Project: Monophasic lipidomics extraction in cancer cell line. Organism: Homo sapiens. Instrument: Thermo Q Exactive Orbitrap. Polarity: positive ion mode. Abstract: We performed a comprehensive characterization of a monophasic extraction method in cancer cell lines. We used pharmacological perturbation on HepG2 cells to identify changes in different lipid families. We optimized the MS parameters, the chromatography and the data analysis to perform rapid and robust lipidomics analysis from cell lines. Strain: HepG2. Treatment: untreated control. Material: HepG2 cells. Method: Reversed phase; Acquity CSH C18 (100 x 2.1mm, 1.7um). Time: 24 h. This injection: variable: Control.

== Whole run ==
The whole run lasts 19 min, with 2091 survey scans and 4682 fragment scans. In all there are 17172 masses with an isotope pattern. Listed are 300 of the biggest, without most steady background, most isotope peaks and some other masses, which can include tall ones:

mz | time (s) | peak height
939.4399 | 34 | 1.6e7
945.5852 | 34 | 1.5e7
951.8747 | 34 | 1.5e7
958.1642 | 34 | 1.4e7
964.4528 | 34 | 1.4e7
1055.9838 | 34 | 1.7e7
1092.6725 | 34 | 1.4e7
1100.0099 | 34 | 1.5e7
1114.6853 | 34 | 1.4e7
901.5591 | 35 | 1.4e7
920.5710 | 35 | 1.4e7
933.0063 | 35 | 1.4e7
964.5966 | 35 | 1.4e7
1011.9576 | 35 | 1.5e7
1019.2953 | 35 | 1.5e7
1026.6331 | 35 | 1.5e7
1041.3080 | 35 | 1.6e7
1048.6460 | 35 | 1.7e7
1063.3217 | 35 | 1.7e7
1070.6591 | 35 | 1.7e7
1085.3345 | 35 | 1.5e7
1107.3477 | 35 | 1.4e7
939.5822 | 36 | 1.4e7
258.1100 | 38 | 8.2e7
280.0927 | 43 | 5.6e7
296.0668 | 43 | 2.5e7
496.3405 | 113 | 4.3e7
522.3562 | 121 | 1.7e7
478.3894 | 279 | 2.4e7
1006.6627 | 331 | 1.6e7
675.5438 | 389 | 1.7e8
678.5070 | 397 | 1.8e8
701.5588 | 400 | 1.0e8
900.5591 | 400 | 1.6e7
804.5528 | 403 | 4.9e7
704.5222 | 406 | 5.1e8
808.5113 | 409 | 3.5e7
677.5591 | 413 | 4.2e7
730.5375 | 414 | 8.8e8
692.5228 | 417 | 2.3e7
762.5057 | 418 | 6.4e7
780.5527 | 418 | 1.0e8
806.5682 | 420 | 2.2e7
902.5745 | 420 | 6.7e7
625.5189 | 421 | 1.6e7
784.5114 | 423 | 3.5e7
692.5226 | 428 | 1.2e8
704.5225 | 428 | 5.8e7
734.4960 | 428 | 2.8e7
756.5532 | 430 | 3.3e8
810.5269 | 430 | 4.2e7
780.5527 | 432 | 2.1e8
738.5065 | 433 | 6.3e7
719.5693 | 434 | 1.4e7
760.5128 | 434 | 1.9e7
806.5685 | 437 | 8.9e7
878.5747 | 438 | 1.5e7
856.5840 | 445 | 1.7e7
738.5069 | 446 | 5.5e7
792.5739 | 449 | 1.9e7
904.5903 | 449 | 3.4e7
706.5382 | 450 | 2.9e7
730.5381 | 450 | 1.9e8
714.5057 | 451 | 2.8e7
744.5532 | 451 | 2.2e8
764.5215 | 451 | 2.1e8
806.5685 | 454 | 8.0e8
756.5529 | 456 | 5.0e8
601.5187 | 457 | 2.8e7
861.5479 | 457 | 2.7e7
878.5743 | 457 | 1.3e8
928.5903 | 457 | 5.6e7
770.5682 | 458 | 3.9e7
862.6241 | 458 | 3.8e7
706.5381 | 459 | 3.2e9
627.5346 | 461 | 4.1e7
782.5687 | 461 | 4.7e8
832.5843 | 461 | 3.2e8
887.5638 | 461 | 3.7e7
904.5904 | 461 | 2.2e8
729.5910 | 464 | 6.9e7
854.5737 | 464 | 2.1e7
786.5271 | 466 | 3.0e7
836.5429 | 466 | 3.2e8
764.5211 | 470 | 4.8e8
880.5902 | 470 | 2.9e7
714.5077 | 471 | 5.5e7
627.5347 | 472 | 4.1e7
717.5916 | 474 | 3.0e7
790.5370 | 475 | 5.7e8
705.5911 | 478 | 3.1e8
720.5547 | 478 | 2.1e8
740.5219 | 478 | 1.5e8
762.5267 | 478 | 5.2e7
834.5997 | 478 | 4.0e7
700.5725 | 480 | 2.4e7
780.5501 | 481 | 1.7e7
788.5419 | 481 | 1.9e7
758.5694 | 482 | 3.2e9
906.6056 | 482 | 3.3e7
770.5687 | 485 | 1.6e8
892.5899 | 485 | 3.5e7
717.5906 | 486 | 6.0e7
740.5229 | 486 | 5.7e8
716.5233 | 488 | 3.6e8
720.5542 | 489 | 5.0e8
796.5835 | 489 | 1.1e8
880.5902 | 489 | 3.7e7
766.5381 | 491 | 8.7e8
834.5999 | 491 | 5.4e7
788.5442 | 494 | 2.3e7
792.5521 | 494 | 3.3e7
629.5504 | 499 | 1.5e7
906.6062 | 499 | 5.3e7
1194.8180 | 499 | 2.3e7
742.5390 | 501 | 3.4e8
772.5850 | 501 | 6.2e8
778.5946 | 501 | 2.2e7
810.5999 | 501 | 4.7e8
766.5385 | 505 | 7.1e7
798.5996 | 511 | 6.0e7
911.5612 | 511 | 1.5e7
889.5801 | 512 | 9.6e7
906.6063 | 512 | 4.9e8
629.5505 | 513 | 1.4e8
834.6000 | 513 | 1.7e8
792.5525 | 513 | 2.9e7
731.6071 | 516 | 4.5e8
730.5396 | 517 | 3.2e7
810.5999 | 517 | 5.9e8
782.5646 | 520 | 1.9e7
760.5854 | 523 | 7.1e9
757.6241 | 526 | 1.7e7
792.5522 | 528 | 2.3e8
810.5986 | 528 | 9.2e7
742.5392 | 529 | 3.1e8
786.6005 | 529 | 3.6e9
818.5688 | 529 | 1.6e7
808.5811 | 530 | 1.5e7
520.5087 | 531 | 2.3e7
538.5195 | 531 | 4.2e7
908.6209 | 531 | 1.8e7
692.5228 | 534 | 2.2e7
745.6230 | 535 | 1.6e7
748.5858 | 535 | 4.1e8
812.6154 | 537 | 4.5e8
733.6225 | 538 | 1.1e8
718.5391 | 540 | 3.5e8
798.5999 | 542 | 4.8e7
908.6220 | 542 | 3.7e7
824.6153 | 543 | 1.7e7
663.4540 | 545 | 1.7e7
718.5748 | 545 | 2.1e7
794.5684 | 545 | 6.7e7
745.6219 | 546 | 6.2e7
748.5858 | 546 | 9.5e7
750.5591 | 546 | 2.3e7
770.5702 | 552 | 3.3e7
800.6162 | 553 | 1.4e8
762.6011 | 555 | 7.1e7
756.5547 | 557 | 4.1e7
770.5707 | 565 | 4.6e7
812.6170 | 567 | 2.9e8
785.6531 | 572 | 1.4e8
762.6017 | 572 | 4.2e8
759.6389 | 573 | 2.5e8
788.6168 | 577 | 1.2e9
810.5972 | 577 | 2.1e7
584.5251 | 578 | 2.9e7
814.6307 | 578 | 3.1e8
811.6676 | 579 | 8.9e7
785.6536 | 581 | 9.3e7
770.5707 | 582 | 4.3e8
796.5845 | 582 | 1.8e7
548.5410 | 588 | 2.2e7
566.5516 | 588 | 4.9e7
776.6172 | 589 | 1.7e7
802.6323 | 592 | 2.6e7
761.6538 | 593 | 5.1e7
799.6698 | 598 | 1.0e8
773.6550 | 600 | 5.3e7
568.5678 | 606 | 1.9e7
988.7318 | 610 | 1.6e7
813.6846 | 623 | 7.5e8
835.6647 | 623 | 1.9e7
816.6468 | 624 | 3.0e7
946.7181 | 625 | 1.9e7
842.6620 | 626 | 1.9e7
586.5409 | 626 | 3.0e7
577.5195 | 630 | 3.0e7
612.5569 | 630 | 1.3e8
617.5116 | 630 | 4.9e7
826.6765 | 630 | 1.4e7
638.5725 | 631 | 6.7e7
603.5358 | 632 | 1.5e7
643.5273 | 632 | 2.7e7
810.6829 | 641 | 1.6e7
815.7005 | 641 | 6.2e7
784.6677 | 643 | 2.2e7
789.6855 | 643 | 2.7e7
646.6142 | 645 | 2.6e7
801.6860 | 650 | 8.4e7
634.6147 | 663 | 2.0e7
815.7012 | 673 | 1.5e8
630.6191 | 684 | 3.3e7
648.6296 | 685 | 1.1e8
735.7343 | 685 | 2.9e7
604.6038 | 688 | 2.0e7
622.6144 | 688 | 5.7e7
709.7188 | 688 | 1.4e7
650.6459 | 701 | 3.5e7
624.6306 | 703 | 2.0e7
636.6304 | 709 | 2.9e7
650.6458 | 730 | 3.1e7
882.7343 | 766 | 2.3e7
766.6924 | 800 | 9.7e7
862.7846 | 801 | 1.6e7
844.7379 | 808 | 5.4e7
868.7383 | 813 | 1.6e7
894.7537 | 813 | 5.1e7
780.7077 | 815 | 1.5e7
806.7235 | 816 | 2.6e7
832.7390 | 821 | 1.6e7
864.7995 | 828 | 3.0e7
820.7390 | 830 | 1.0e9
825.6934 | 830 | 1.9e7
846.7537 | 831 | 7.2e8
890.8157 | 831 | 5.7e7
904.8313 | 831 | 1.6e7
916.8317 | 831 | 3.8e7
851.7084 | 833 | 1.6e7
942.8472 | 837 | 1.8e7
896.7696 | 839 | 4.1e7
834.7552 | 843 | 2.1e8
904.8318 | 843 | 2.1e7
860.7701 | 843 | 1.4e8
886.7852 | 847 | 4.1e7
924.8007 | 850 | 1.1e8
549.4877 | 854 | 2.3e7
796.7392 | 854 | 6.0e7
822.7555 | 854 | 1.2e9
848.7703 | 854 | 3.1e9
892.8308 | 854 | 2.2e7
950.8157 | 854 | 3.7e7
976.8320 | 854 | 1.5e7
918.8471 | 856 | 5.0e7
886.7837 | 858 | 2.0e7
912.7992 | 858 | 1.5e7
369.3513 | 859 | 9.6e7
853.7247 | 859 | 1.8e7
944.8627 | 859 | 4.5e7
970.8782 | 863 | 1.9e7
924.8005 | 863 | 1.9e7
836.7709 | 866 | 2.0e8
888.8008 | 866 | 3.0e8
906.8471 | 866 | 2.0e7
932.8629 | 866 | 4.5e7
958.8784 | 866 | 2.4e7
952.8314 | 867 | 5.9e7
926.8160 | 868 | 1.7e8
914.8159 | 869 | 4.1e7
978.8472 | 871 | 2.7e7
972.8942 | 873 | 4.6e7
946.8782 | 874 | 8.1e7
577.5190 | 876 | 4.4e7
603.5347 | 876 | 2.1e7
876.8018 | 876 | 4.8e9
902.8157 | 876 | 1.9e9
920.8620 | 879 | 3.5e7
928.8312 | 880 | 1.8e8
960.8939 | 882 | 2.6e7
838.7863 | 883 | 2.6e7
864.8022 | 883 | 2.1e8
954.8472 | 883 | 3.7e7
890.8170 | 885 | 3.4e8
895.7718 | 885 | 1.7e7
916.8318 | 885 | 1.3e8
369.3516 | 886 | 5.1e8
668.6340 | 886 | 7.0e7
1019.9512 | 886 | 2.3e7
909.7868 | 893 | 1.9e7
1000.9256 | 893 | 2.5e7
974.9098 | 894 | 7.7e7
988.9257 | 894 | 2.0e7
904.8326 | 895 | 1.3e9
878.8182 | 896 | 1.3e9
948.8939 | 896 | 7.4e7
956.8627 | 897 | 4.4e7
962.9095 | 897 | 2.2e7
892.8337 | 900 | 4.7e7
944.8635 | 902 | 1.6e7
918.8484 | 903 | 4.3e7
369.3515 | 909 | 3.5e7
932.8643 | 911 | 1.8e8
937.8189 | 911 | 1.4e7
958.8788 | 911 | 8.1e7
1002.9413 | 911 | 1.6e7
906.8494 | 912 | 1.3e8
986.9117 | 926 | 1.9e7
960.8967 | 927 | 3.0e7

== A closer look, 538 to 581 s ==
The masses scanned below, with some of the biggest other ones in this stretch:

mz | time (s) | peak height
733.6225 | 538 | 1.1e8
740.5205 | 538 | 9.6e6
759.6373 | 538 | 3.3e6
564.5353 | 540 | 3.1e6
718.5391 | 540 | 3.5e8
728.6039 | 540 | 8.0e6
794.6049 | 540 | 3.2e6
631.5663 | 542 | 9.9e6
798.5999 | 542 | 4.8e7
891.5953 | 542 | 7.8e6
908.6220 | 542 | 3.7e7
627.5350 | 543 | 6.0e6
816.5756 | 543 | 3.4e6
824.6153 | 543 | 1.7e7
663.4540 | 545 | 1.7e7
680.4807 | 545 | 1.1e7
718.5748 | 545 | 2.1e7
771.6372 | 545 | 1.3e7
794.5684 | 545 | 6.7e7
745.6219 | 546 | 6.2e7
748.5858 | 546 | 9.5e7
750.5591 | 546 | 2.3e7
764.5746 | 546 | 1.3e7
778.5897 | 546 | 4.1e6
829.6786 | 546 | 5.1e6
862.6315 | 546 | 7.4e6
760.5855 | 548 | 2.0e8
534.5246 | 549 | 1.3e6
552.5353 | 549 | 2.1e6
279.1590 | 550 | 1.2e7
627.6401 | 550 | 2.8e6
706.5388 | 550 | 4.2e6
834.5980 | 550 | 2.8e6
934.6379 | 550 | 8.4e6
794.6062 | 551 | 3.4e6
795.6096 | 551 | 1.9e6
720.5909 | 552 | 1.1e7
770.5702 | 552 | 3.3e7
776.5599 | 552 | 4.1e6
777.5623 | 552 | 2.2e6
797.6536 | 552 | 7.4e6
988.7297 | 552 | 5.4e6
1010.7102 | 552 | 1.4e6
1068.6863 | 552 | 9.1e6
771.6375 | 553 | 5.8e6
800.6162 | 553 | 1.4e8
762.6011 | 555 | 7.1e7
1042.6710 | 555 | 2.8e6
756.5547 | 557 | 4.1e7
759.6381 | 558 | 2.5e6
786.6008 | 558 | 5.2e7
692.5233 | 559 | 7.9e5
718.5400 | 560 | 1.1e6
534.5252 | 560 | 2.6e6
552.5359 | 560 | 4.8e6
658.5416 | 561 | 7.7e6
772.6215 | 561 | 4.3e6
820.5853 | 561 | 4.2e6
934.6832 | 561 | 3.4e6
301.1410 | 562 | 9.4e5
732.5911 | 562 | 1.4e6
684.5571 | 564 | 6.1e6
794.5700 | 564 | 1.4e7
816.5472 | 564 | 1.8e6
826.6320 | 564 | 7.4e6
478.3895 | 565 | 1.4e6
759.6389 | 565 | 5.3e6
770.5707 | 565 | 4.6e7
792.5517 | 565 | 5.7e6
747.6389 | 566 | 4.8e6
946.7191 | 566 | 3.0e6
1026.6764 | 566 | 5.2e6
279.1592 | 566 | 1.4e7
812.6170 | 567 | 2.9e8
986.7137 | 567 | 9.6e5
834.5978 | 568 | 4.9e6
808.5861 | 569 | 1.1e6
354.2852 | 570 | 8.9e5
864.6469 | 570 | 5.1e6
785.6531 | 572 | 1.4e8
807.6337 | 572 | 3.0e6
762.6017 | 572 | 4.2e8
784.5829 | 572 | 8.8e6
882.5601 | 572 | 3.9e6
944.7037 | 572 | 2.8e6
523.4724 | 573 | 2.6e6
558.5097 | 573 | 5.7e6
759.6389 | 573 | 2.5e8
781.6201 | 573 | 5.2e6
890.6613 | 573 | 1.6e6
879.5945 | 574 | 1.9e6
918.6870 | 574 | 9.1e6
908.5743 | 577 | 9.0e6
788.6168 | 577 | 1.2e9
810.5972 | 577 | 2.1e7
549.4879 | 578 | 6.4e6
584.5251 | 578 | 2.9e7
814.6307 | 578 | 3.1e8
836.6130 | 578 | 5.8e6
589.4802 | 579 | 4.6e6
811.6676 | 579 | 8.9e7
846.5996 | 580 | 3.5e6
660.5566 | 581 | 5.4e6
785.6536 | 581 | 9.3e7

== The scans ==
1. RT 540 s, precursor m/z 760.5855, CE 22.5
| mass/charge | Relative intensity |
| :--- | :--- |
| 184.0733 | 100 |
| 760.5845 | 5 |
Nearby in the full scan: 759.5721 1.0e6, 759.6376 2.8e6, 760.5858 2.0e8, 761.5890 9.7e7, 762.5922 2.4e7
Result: Ion C42H83NO8P+, likely [M+H]+ of C42H82NO8P; structure open. Confidence 0.90. Class: Glycerophospholipids.
Peaks:
760.5845 = C42H83NO8P+ (precursor)
184.0733 = C5H15NO4P+

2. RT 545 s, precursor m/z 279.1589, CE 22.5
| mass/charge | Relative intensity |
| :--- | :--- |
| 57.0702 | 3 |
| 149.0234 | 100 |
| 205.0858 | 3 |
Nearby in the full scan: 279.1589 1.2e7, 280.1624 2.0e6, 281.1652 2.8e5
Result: Ion C16H23O4+, likely [M+H]+ of C16H22O4; structure open. Confidence 0.72. Class: Benzene and substituted derivatives.
Peaks:
149.0234 = C8H5O3+ (C8H18O lost)
Chance of each structure for C16H22O4 [M+H]+:
Dibutyl phthalate, CCCCOC(=O)c1ccccc1C(=O)OCCCC 44%
Diisobutyl phthalate, CC(C)COC(=O)c1ccccc1C(=O)OCC(C)C 8%
Butyl isobutyl phthalate, CCCCOC(=O)c1ccccc1C(=O)OCC(C)C 7%
Octyl hydrogen phthalate, CCCCCCCCOC(=O)c1ccccc1C(=O)O 5%
not listed 36%

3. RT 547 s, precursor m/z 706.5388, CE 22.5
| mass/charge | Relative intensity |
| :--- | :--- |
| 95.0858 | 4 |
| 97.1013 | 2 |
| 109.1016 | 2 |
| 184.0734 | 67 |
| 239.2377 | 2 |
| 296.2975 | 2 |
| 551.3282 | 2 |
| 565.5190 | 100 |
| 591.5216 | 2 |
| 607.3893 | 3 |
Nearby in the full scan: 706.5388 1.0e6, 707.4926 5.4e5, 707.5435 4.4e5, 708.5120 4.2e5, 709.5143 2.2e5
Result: Level 4: C38H77NO8P+.
Peaks:
565.5190 = C36H69O4+ (C2H8NO4P lost)
184.0734 = C5H15NO4P+

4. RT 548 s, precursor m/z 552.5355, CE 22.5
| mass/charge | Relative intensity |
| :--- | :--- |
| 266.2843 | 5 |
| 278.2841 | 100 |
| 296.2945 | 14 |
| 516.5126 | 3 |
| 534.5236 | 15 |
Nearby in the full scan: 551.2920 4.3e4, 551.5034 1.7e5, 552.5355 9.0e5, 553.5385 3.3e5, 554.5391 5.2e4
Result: Ion C35H70NO3+, likely [M+H]+ of C35H69NO3; structure open. Confidence 0.97. Class: Sphingolipids.
Peaks:
534.5236 = C35H68NO2+ (H2O lost)
296.2945 = C19H38NO+
278.2841 = C19H36N+
266.2843 = C18H36N+

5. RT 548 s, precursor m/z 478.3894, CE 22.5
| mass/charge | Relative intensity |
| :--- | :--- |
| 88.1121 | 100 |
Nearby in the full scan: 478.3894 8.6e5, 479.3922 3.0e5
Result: Best ion formula, uncertain: C29H52NO4+. Confidence 0.84. Class: Steroids and steroid derivatives.
Peaks:
88.1121 = C5H14N+

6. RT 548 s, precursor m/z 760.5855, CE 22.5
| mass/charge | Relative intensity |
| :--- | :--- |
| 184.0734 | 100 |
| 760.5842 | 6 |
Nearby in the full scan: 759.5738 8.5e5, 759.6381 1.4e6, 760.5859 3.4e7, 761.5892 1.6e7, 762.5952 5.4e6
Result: Ion C42H83NO8P+, likely [M+H]+ of C42H82NO8P; structure open. Confidence 0.91. Class: Glycerophospholipids.
Peaks:
760.5842 = C42H83NO8P+ (precursor)
184.0734 = C5H15NO4P+

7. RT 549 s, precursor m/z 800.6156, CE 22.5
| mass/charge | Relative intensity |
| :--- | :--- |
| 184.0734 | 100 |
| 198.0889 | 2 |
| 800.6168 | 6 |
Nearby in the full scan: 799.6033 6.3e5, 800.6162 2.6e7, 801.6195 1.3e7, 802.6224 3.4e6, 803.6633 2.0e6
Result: Best ion formula, uncertain: C45H87NO8P+.
Peaks:
800.6168 = C45H87NO8P+ (precursor)
184.0734 = C5H15NO4P+

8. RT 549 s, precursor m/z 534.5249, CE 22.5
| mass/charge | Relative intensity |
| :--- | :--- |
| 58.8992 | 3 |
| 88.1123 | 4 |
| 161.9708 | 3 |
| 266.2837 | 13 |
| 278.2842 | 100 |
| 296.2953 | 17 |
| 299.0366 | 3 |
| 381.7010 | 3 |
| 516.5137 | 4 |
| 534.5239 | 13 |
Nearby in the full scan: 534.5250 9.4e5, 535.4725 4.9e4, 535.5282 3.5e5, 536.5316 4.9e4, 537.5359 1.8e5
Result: Appears at about the same time as scan 4, and together they fit one molecule, C35H69NO3, as [M+H]+ there and [M+H-H2O]+ here. [M+H-H2O]+ of Cer 35:1;O2, C35H69NO3. Confidence 0.98.
Peaks:
534.5239 = C35H68NO2+ (precursor)
516.5137 = C35H66NO+ (H2O lost)
296.2953 = C19H38NO+
278.2842 = C19H36N+
266.2837 = C18H36N+

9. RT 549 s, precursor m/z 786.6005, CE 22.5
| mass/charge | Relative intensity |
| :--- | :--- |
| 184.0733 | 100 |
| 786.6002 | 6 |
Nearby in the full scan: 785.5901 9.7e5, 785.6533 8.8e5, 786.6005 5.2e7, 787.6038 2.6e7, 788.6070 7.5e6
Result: Ion formula C44H85NO8P+; adduct and structure open. Confidence 1.00. Class: Glycerophospholipids.
Peaks:
786.6002 = C44H85NO8P+ (precursor)
184.0733 = C5H15NO4P+

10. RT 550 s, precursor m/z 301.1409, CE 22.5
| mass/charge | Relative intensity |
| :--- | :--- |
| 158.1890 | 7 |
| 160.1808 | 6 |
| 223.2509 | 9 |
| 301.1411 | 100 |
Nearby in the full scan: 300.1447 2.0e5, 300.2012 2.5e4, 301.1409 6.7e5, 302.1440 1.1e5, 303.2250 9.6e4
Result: Ion formula C16H22NaO4+; adduct and structure open. Another ion of the same compound would help confirm this.

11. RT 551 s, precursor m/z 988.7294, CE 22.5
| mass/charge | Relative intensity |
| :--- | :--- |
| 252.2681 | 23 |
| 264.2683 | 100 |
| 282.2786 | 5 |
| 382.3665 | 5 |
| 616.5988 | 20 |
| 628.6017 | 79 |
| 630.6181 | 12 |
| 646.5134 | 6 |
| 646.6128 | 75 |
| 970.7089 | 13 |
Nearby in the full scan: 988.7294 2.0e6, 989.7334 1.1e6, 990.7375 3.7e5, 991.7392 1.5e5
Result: Tentatively the lipid Hex2Cer 42:2;O3 (C54H101NO14, [M+H]+). Confidence 0.95.
Peaks:
646.6128 = C42H80NO3+
630.6181 = C42H80NO2+
628.6017 = C42H78NO2+
616.5988 = C41H78NO2+
382.3665 = C24H48NO2+
282.2786 = C18H36NO+
264.2683 = C18H34N+
252.2681 = C17H34N+

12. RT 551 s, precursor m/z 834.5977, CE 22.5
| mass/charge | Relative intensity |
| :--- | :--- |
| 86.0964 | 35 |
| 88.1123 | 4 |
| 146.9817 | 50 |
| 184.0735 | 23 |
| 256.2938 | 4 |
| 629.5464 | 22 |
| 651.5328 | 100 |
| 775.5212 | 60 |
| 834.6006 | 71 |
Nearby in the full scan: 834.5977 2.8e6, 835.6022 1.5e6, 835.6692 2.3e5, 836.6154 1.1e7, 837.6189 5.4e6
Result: Best ion formula, uncertain: C46H86NNaO8P+. Confidence 0.59. Class: Glycerophospholipids.
Peaks:
834.6006 = C46H86NNaO8P+ (precursor)
775.5212 = C43H77NaO8P+ (C3H9N lost)
146.9817 = C2H5NaO4P+
86.0964 = C5H12N+

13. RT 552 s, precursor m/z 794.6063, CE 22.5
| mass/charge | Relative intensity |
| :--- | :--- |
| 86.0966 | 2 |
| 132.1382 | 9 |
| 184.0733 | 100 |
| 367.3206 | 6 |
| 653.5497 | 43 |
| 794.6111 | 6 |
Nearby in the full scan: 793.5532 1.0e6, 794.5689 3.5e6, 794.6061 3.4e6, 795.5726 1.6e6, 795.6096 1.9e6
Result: Ion C46H85NO7P+, likely [M+H]+ of C46H84NO7P; structure open. Confidence 0.96. Class: Glycerophospholipids. The spectrum may be mixed.
Peaks:
794.6111 = C46H85NO7P+ (precursor)
367.3206 = C23H43O3+
184.0733 = C5H15NO4P+
132.1382 = C7H18NO+

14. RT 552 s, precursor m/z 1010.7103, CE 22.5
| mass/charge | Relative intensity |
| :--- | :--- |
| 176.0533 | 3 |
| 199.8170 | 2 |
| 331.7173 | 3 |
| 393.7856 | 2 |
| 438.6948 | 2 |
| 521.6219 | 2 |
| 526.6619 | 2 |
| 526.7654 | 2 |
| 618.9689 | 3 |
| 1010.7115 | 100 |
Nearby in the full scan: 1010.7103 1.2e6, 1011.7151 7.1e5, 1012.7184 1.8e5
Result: Elutes with scan 11, and together they fit one molecule, C54H101NO14, as [M+H]+ there and [M+Na]+ here. So this ion is probably C54H101NNaO14+.

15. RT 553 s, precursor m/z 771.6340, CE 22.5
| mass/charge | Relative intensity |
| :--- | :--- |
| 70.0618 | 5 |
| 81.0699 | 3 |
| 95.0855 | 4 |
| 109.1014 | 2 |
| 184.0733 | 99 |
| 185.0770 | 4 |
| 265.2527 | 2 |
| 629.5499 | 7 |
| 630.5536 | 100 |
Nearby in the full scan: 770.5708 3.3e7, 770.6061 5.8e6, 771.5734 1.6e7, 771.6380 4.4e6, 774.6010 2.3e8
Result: Best ion formula, uncertain: C44H88N2O6P+. The spectrum may be mixed.

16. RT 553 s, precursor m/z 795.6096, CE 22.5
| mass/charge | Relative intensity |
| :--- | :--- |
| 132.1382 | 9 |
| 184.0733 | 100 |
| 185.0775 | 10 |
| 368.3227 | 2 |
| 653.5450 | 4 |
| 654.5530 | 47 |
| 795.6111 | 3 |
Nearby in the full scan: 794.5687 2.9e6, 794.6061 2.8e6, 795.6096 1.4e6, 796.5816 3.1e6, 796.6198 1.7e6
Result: Probably PC O-38:5, C46H84NO7P, as [M+H]+. The selected precursor is its M+1 isotope peak. Confidence 0.83.

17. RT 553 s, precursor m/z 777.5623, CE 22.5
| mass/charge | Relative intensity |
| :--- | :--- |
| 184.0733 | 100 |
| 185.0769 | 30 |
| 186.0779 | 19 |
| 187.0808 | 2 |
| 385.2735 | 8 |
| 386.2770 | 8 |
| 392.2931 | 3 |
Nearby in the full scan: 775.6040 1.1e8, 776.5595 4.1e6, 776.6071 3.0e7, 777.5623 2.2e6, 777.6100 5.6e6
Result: Ion formula C45H79NO7P+; adduct and structure open. Confidence 0.93. Class: Glycerophospholipids. The selected precursor is its M+1 isotope peak. The spectrum may be mixed.

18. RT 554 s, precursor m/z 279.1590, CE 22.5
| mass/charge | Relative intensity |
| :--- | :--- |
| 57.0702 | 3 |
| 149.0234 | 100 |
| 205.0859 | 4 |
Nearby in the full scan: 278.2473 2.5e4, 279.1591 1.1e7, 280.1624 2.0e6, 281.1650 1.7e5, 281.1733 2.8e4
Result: Ion C16H23O4+, likely [M+H]+ of C16H22O4; structure open. Confidence 0.77. Class: Benzene and substituted derivatives.
Peaks:
149.0234 = C8H5O3+ (C8H18O lost)
Chance of each structure for C16H22O4 [M+H]+:
Dibutyl phthalate, CCCCOC(=O)c1ccccc1C(=O)OCCCC 44%
Diisobutyl phthalate, CC(C)COC(=O)c1ccccc1C(=O)OCC(C)C 9%
Butyl isobutyl phthalate, CCCCOC(=O)c1ccccc1C(=O)OCC(C)C 7%
Octyl hydrogen phthalate, CCCCCCCCOC(=O)c1ccccc1C(=O)O 6%
not listed 34%

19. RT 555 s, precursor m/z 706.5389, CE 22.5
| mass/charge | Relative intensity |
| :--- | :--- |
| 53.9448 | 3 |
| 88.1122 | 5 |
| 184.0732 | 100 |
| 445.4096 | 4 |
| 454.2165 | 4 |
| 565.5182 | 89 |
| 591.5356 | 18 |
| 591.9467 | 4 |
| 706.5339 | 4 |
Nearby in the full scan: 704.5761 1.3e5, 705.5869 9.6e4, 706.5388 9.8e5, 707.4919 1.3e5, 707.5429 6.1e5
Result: Precursor ion composition C38H77NO8P+; no structure assigned.
Peaks:
706.5339 = C38H77NO8P+ (precursor)
565.5182 = C36H69O4+ (C2H8NO4P lost)
184.0732 = C5H15NO4P+
88.1122 = C5H14N+

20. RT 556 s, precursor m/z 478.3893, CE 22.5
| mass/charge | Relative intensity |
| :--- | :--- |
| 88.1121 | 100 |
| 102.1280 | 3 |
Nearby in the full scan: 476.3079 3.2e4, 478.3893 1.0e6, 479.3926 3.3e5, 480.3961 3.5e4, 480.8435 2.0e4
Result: Ion formula C29H52NO4+; adduct and structure open. Confidence 0.97.
Peaks:
88.1121 = C5H14N+

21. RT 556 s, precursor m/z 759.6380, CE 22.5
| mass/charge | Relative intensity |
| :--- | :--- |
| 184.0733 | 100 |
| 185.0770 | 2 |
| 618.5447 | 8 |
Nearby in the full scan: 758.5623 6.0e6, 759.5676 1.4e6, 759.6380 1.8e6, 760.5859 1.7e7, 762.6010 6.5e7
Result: sphingomyelin; SM 38:1;O2; C43H87N2O6P; [M+H]+.
Peaks:
184.0733 = C5H15NO4P+

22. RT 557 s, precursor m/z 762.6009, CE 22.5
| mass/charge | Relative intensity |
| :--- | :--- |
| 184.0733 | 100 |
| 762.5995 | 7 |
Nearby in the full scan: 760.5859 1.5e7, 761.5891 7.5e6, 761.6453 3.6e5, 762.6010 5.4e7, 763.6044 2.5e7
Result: Ion C42H85NO8P+, likely [M+H]+ of C42H84NO8P; structure open. Confidence 0.99. Class: Glycerophospholipids.
Peaks:
762.5995 = C42H85NO8P+ (precursor)
184.0733 = C5H15NO4P+

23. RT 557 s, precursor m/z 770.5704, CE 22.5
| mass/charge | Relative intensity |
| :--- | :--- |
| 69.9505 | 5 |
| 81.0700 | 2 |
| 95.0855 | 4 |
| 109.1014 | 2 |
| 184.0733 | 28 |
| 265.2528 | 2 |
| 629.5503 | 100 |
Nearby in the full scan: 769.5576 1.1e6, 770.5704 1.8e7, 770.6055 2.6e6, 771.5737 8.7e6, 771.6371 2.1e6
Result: Ion formula C43H81NO8P+; adduct and structure open. Confidence 1.00. Class: Glycerophospholipids.
Peaks:
629.5503 = C41H73O4+ (C2H8NO4P lost)
184.0733 = C5H15NO4P+

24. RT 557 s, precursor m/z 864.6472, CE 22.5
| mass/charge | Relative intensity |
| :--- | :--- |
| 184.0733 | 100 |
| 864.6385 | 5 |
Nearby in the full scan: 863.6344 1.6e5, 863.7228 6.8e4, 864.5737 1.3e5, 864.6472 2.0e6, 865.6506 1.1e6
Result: Ion C50H91NO8P+, likely [M+H]+ of C50H90NO8P; structure open. Confidence 0.81. Class: Glycerophospholipids.
Peaks:
864.6385 = C50H91NO8P+ (precursor)
184.0733 = C5H15NO4P+

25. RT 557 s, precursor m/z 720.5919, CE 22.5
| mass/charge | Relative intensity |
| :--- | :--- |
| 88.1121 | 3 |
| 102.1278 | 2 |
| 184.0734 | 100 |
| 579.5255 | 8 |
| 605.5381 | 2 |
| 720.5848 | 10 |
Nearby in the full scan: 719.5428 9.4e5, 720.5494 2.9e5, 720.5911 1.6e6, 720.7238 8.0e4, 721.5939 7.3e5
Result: Lipid: PC O-32:0 (C40H82NO7P, [M+H]+).
Peaks:
720.5848 = C40H83NO7P+ (precursor)
184.0734 = C5H15NO4P+

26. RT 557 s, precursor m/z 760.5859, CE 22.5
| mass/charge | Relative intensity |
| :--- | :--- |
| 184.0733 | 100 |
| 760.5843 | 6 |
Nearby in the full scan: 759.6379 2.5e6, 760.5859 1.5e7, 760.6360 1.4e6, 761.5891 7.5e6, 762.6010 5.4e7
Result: Ion C42H83NO8P+, likely [M+H]+ of C42H82NO8P; structure open. Confidence 0.90. Class: Glycerophospholipids.
Peaks:
760.5843 = C42H83NO8P+ (precursor)
184.0733 = C5H15NO4P+

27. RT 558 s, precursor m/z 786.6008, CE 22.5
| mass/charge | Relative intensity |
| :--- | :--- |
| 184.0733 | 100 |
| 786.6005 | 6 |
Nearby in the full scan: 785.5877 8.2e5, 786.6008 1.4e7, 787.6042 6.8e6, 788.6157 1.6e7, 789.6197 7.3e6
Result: Ion formula C44H85NO8P+; adduct and structure open. Confidence 1.00. Class: Glycerophospholipids.
Peaks:
786.6005 = C44H85NO8P+ (precursor)
184.0733 = C5H15NO4P+

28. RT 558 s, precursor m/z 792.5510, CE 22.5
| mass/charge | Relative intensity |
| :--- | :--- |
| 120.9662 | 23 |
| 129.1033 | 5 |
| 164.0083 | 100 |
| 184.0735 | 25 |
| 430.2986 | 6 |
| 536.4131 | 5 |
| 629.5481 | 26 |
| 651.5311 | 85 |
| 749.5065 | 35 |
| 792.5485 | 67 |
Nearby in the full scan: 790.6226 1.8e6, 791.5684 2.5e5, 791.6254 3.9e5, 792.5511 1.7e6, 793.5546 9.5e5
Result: Best ion formula, uncertain: C43H80NNaO8P+. Confidence 0.82. Class: Glycerophospholipids.
Peaks:
792.5485 = C43H80NNaO8P+ (precursor)
749.5065 = C41H75NaO8P+ (C2H5N lost)
651.5311 = C41H72NaO4+ (C2H8NO4P lost)
164.0083 = C2H8NNaO4P+

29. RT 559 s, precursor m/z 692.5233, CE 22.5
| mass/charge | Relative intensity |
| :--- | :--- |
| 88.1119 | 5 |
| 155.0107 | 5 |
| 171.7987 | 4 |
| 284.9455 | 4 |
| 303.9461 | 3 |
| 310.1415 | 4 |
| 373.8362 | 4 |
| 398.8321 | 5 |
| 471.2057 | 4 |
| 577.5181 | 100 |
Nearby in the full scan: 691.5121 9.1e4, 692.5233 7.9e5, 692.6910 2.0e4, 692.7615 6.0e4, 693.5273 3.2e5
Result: Ion formula C37H75NO8P+; adduct and structure open. Confidence 0.96. Class: Glycerophospholipids.
Peaks:
155.0107 = C3H8O5P+

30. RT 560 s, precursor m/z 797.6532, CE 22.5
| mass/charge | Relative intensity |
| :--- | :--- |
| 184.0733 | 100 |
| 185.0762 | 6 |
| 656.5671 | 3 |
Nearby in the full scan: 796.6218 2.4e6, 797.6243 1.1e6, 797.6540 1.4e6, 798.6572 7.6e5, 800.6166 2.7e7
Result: [M+H]+ of SM 41:3;O2, C46H89N2O6P. Confidence 0.97.
Peaks:
184.0733 = C5H15NO4P+

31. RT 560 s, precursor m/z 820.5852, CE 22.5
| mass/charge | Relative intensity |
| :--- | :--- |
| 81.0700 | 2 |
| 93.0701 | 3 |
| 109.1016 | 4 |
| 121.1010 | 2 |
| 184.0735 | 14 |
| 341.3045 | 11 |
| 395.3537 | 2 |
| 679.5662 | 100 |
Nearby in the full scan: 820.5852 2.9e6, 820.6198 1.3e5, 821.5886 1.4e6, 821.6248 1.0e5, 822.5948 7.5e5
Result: Ion formula C47H83NO8P+; adduct and structure open. Confidence 0.98. Class: Glycerophospholipids.
Peaks:
679.5662 = C45H75O4+ (C2H8NO4P lost)
341.3045 = C21H41O3+
184.0735 = C5H15NO4P+
109.1016 = C8H13+

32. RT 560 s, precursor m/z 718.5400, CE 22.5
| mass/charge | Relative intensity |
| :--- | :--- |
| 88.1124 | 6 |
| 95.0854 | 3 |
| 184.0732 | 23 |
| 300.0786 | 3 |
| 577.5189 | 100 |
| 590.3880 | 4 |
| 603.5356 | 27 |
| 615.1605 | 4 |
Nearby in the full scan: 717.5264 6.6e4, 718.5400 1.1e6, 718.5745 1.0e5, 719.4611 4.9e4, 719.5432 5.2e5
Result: Ion formula C39H77NO8P+; adduct and structure open. Confidence 0.99. Class: Glycerophospholipids.
Peaks:
577.5189 = C37H69O4+ (C2H8NO4P lost)
184.0732 = C5H15NO4P+
88.1124 = C5H14N+

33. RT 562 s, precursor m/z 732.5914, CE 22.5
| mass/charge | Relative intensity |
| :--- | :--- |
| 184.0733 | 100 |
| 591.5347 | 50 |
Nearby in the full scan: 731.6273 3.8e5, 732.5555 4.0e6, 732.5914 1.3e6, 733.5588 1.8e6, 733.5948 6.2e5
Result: Ion C41H83NO7P+, likely [M+H]+ of C41H82NO7P; structure open. Confidence 0.77. The spectrum may be mixed.
Peaks:
591.5347 = C38H71O4+
184.0733 = C5H15NO4P+

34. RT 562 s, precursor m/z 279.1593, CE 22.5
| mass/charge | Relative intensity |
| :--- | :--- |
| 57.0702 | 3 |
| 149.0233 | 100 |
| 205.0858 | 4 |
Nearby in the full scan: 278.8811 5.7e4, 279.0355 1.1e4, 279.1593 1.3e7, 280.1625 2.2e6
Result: Ion C16H23O4+, likely [M+H]+ of C16H22O4; structure open. Confidence 0.72. Class: Benzene and substituted derivatives.
Peaks:
149.0233 = C8H5O3+ (C8H18O lost)
Chance of each structure for C16H22O4 [M+H]+:
Dibutyl phthalate, CCCCOC(=O)c1ccccc1C(=O)OCCCC 44%
Diisobutyl phthalate, CC(C)COC(=O)c1ccccc1C(=O)OCC(C)C 6%
Butyl isobutyl phthalate, CCCCOC(=O)c1ccccc1C(=O)OCC(C)C 6%
Octyl hydrogen phthalate, CCCCCCCCOC(=O)c1ccccc1C(=O)O 4%
not listed 40%

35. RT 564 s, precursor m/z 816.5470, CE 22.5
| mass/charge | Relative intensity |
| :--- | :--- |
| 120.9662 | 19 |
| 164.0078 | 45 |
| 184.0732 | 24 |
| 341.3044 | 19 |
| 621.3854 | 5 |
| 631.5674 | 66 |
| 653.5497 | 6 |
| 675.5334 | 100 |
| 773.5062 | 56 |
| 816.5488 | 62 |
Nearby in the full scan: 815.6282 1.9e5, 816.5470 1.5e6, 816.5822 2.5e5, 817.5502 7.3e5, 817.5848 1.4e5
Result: Best ion formula, uncertain: C45H80NNaO8P+. Another ion of the same compound would help confirm this. Confidence 0.55.
Peaks:
816.5488 = C45H80NNaO8P+ (precursor)
773.5062 = C43H75NaO8P+ (C2H5N lost)
621.3854 = C33H59NaO7P+ (C12H21NO lost)
341.3044 = C21H41O3+
164.0078 = C2H8NNaO4P+

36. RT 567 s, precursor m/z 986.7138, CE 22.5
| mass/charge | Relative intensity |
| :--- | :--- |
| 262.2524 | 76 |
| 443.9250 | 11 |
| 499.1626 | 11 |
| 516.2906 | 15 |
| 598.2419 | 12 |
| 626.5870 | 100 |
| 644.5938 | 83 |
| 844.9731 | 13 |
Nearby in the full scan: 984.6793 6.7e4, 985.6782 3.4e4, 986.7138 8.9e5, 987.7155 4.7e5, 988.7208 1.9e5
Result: Best ion formula, uncertain: C54H100NO14+. Confidence 0.61.
Peaks:
626.5870 = C42H76NO2+
516.2906 = C36H38NO2+
262.2524 = C18H32N+

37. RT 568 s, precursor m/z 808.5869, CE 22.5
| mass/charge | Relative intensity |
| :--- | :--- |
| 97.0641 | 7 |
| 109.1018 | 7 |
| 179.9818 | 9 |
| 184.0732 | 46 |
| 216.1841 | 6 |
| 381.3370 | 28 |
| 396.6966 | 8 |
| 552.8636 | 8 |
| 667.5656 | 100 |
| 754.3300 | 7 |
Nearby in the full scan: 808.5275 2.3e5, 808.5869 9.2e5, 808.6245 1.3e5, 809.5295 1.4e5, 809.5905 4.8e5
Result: Best ion formula, uncertain: C46H83NO8P+. Confidence 0.85. Class: Glycerophospholipids.
Peaks:
667.5656 = C44H75O4+ (C2H8NO4P lost)
381.3370 = C24H45O3+
184.0732 = C5H15NO4P+
109.1018 = C8H13+
97.0641 = C6H9O+

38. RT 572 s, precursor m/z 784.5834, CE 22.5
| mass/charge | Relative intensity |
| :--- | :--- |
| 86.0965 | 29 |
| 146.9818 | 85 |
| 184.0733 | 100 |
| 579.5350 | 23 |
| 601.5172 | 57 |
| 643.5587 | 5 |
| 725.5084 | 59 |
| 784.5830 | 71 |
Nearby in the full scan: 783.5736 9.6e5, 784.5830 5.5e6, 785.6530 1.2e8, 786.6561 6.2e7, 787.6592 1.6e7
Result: Best ion formula, uncertain: C42H84NNaO8P+. Confidence 0.63. Class: Glycerophospholipids.
Peaks:
784.5830 = C42H84NNaO8P+ (precursor)
725.5084 = C39H75NaO8P+ (C3H9N lost)
146.9818 = C2H5NaO4P+
86.0965 = C5H12N+

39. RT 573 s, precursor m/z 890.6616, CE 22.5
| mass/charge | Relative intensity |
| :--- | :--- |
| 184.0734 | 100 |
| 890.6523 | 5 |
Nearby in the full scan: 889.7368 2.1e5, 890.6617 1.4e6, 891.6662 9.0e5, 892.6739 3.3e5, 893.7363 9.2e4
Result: Probably PC 44:6, C52H92NO8P, as [M+H]+. Confidence 0.82.
Peaks:
184.0734 = C5H15NO4P+

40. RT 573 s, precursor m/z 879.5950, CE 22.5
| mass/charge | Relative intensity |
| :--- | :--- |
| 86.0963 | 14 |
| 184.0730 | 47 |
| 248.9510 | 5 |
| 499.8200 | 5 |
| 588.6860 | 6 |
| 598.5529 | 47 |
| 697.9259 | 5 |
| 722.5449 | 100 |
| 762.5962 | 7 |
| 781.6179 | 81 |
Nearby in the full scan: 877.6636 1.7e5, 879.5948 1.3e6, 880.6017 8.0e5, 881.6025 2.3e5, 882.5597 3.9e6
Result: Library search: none. No formula scored well. Losses from the precursor: H3PO4 to 781.6179. Fragments with one fitting formula: 86.0963 C5H12N+.

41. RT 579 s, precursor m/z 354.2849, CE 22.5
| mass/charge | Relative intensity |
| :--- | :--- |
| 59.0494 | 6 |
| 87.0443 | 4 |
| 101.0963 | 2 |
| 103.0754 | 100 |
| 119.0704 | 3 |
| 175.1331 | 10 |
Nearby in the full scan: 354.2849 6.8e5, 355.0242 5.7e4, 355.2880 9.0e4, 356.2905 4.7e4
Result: Ion C17H40NO6+, likely [M+NH4]+ of C17H36O6; structure open. Confidence 0.93. Class: Organooxygen compounds.
Peaks:
175.1331 = C9H19O3+
103.0754 = C5H11O2+
87.0443 = C4H7O2+
59.0494 = C3H7O+
Chance of each structure for C17H36O6 [M+NH4]+:
CCCCOCCOCCOCOCCOCCOCCCC 24%
not listed 76%

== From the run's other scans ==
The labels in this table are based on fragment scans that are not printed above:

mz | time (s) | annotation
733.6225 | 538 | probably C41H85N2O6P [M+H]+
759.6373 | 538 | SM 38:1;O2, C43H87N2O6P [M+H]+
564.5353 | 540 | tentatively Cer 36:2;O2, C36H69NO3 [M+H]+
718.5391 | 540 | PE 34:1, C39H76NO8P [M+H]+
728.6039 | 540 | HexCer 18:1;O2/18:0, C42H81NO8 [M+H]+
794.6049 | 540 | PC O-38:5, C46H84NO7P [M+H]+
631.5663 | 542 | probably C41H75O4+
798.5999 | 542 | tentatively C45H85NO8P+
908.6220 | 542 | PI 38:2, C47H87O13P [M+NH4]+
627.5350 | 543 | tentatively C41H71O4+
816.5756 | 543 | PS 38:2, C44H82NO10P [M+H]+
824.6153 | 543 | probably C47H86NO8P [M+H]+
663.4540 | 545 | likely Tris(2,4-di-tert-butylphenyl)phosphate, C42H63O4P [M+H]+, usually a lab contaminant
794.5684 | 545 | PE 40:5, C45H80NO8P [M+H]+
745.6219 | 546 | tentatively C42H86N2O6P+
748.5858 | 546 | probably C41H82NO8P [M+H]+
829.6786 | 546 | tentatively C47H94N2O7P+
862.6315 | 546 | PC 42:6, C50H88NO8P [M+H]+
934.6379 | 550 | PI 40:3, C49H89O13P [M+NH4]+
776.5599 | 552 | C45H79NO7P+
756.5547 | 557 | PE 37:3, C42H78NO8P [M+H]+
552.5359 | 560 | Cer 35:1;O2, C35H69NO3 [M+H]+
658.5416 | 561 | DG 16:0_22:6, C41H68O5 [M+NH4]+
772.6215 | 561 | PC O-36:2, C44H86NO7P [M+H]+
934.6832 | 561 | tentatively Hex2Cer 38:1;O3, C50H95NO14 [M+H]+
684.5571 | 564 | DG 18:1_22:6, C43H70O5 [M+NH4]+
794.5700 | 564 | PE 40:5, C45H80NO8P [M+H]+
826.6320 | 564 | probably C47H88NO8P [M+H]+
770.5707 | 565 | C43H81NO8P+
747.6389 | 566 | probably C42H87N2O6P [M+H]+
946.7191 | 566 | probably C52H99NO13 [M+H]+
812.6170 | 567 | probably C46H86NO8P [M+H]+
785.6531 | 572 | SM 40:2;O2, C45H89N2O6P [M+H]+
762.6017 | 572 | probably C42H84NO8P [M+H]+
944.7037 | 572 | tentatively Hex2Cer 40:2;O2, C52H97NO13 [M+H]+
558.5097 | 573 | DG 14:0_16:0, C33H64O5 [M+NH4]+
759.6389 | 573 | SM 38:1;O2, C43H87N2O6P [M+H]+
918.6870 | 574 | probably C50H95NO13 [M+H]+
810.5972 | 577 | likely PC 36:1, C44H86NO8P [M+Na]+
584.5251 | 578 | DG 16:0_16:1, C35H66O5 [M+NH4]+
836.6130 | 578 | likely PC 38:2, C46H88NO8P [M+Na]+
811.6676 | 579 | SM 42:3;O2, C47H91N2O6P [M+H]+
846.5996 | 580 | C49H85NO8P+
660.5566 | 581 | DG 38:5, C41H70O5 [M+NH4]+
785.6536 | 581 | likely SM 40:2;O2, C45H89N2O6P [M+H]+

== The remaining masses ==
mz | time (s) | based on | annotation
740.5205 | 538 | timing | probably [M+Na]+ of the molecule that gives 718.5391 (PE 34:1)
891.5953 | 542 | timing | probably [M+H]+ of the molecule that gives 908.6220 (PI 38:2)
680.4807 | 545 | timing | probably [M+NH4]+ of the molecule that gives 663.4540 (likely Tris(2,4-di-tert-butylphenyl)phosphate), usually a lab contaminant
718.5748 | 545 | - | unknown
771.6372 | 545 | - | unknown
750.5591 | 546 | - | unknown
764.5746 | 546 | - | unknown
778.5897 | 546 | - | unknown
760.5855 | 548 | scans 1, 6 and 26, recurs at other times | probably C42H82NO8P [M+H]+ (perhaps background, or a peak's tail)
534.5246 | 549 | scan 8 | Cer 35:1;O2, C35H69NO3 [M+H-H2O]+
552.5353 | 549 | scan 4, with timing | probably [M+H]+ of the molecule that gives 534.5246 (Cer 35:1;O2)
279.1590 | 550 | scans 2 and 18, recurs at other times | probably C16H22O4 [M+H]+ (perhaps background, or a peak's tail)
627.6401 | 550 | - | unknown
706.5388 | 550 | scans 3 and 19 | C38H77NO8P+
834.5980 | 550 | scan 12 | tentatively C46H86NNaO8P+
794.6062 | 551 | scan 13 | probably C46H84NO7P [M+H]+ (the spectrum may be mixed)
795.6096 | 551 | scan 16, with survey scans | probably an isotope peak of 794.6062
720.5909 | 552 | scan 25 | PC O-32:0, C40H82NO7P [M+H]+
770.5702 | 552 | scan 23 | C43H81NO8P+
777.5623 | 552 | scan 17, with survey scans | probably an isotope peak of 776.5599
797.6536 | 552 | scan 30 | SM 41:3;O2, C46H89N2O6P [M+H]+
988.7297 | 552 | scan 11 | tentatively Hex2Cer 42:2;O3, C54H101NO14 [M+H]+
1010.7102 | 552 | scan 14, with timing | probably [M+Na]+ of the molecule that gives 988.7297 (tentatively Hex2Cer 42:2;O3)
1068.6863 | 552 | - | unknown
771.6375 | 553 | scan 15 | tentatively C44H88N2O6P+ (the spectrum may be mixed)
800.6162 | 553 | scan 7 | tentatively C45H87NO8P+
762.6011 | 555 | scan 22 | probably C42H84NO8P [M+H]+
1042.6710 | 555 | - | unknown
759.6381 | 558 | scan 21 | SM 38:1;O2, C43H87N2O6P [M+H]+
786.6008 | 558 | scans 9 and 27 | C44H85NO8P+
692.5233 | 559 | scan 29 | C37H75NO8P+
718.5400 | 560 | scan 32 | C39H77NO8P+
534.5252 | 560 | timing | probably [M+H-H2O]+ of the molecule that gives 552.5359 (Cer 35:1;O2)
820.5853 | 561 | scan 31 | C47H83NO8P+
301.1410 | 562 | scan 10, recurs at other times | probably C16H22NaO4+ (perhaps background, or a peak's tail)
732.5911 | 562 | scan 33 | probably C41H82NO7P [M+H]+ (the spectrum may be mixed)
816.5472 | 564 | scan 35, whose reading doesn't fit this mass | unknown
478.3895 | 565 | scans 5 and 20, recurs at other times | tentatively C29H52NO4+ (perhaps background, or a peak's tail)
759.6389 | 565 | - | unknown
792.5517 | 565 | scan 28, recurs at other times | tentatively C43H80NNaO8P+ (perhaps background, or a peak's tail)
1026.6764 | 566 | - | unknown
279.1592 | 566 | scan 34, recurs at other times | probably C16H22O4 [M+H]+ (perhaps background, or a peak's tail)
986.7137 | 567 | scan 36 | tentatively C54H100NO14+
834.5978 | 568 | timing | probably [M+Na]+ of the molecule that gives 812.6170 (C46H86NO8P)
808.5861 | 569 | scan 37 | tentatively C46H83NO8P+
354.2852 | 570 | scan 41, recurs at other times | probably C17H36O6 [M+NH4]+ (perhaps background, or a peak's tail)
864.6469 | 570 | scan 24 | probably C50H90NO8P [M+H]+
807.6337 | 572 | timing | probably [M+Na]+ of the molecule that gives 785.6531 (SM 40:2;O2)
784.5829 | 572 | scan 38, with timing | probably [M+Na]+ of the molecule that gives 762.6017 (C42H84NO8P)
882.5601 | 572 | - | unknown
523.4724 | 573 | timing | probably [M+H-H2O]+ of the molecule that gives 558.5097 (DG 14:0_16:0)
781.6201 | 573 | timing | probably [M+Na]+ of the molecule that gives 759.6389 (SM 38:1;O2)
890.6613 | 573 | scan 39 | likely PC 44:6, C52H92NO8P [M+H]+
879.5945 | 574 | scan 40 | unknown
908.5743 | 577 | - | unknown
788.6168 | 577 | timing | probably [M+H]+ of the molecule that gives 810.5972 (likely PC 36:1)
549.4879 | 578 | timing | probably [M+H-H2O]+ of the molecule that gives 584.5251 (DG 16:0_16:1)
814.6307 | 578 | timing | probably [M+H]+ of the molecule that gives 836.6130 (likely PC 38:2)
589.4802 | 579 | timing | probably [M+Na]+ of the molecule that gives 584.5251 (DG 16:0_16:1)

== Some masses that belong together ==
- At 540 s, 2 masses probably come from one molecule, PE 34:1 (C39H76NO8P): 718.5391 [M+H]+ and 740.5205 [M+Na]+.
- At 542 s, 2 masses probably come from one molecule, PI 38:2 (C47H87O13P): 908.6220 [M+NH4]+ and 891.5953 [M+H]+.
- At 545 s, 2 masses probably come from one molecule, likely Tris(2,4-di-tert-butylphenyl)phosphate (C42H63O4P), usually a lab contaminant: 663.4540 [M+H]+ and 680.4807 [M+NH4]+.
- At 549 s, 2 masses probably come from one molecule, Cer 35:1;O2 (C35H69NO3): 534.5246 [M+H-H2O]+ and 552.5353 [M+H]+.
- At 552 s, 2 masses probably come from one molecule, tentatively Hex2Cer 42:2;O3 (C54H101NO14): 988.7297 [M+H]+ and 1010.7102 [M+Na]+.
- At 560 s, 2 masses probably come from one molecule, Cer 35:1;O2 (C35H69NO3): 552.5359 [M+H]+ and 534.5252 [M+H-H2O]+.
- At 567 s, 2 masses probably come from one molecule, C46H86NO8P: 812.6170 [M+H]+ and 834.5978 [M+Na]+.
- At 572 s, 2 masses probably come from one molecule, SM 40:2;O2 (C45H89N2O6P): 785.6531 [M+H]+ and 807.6337 [M+Na]+.
- At 572 s, 2 masses probably come from one molecule, C42H84NO8P: 762.6017 [M+H]+ and 784.5829 [M+Na]+.
- At 573 s, 2 masses probably come from one molecule, SM 38:1;O2 (C43H87N2O6P): 759.6389 [M+H]+ and 781.6201 [M+Na]+.
- At 573 s, 2 masses probably come from one molecule, DG 14:0_16:0 (C33H64O5): 558.5097 [M+NH4]+ and 523.4724 [M+H-H2O]+.
- At 577 s, 2 masses probably come from one molecule, likely PC 36:1 (C44H86NO8P): 810.5972 [M+Na]+ and 788.6168 [M+H]+.
- At 578 s, 3 masses probably come from one molecule, DG 16:0_16:1 (C35H66O5): 584.5251 [M+NH4]+, 589.4802 [M+Na]+ and 549.4879 [M+H-H2O]+.
- At 578 s, 2 masses probably come from one molecule, likely PC 38:2 (C46H88NO8P): 836.6130 [M+Na]+ and 814.6307 [M+H]+.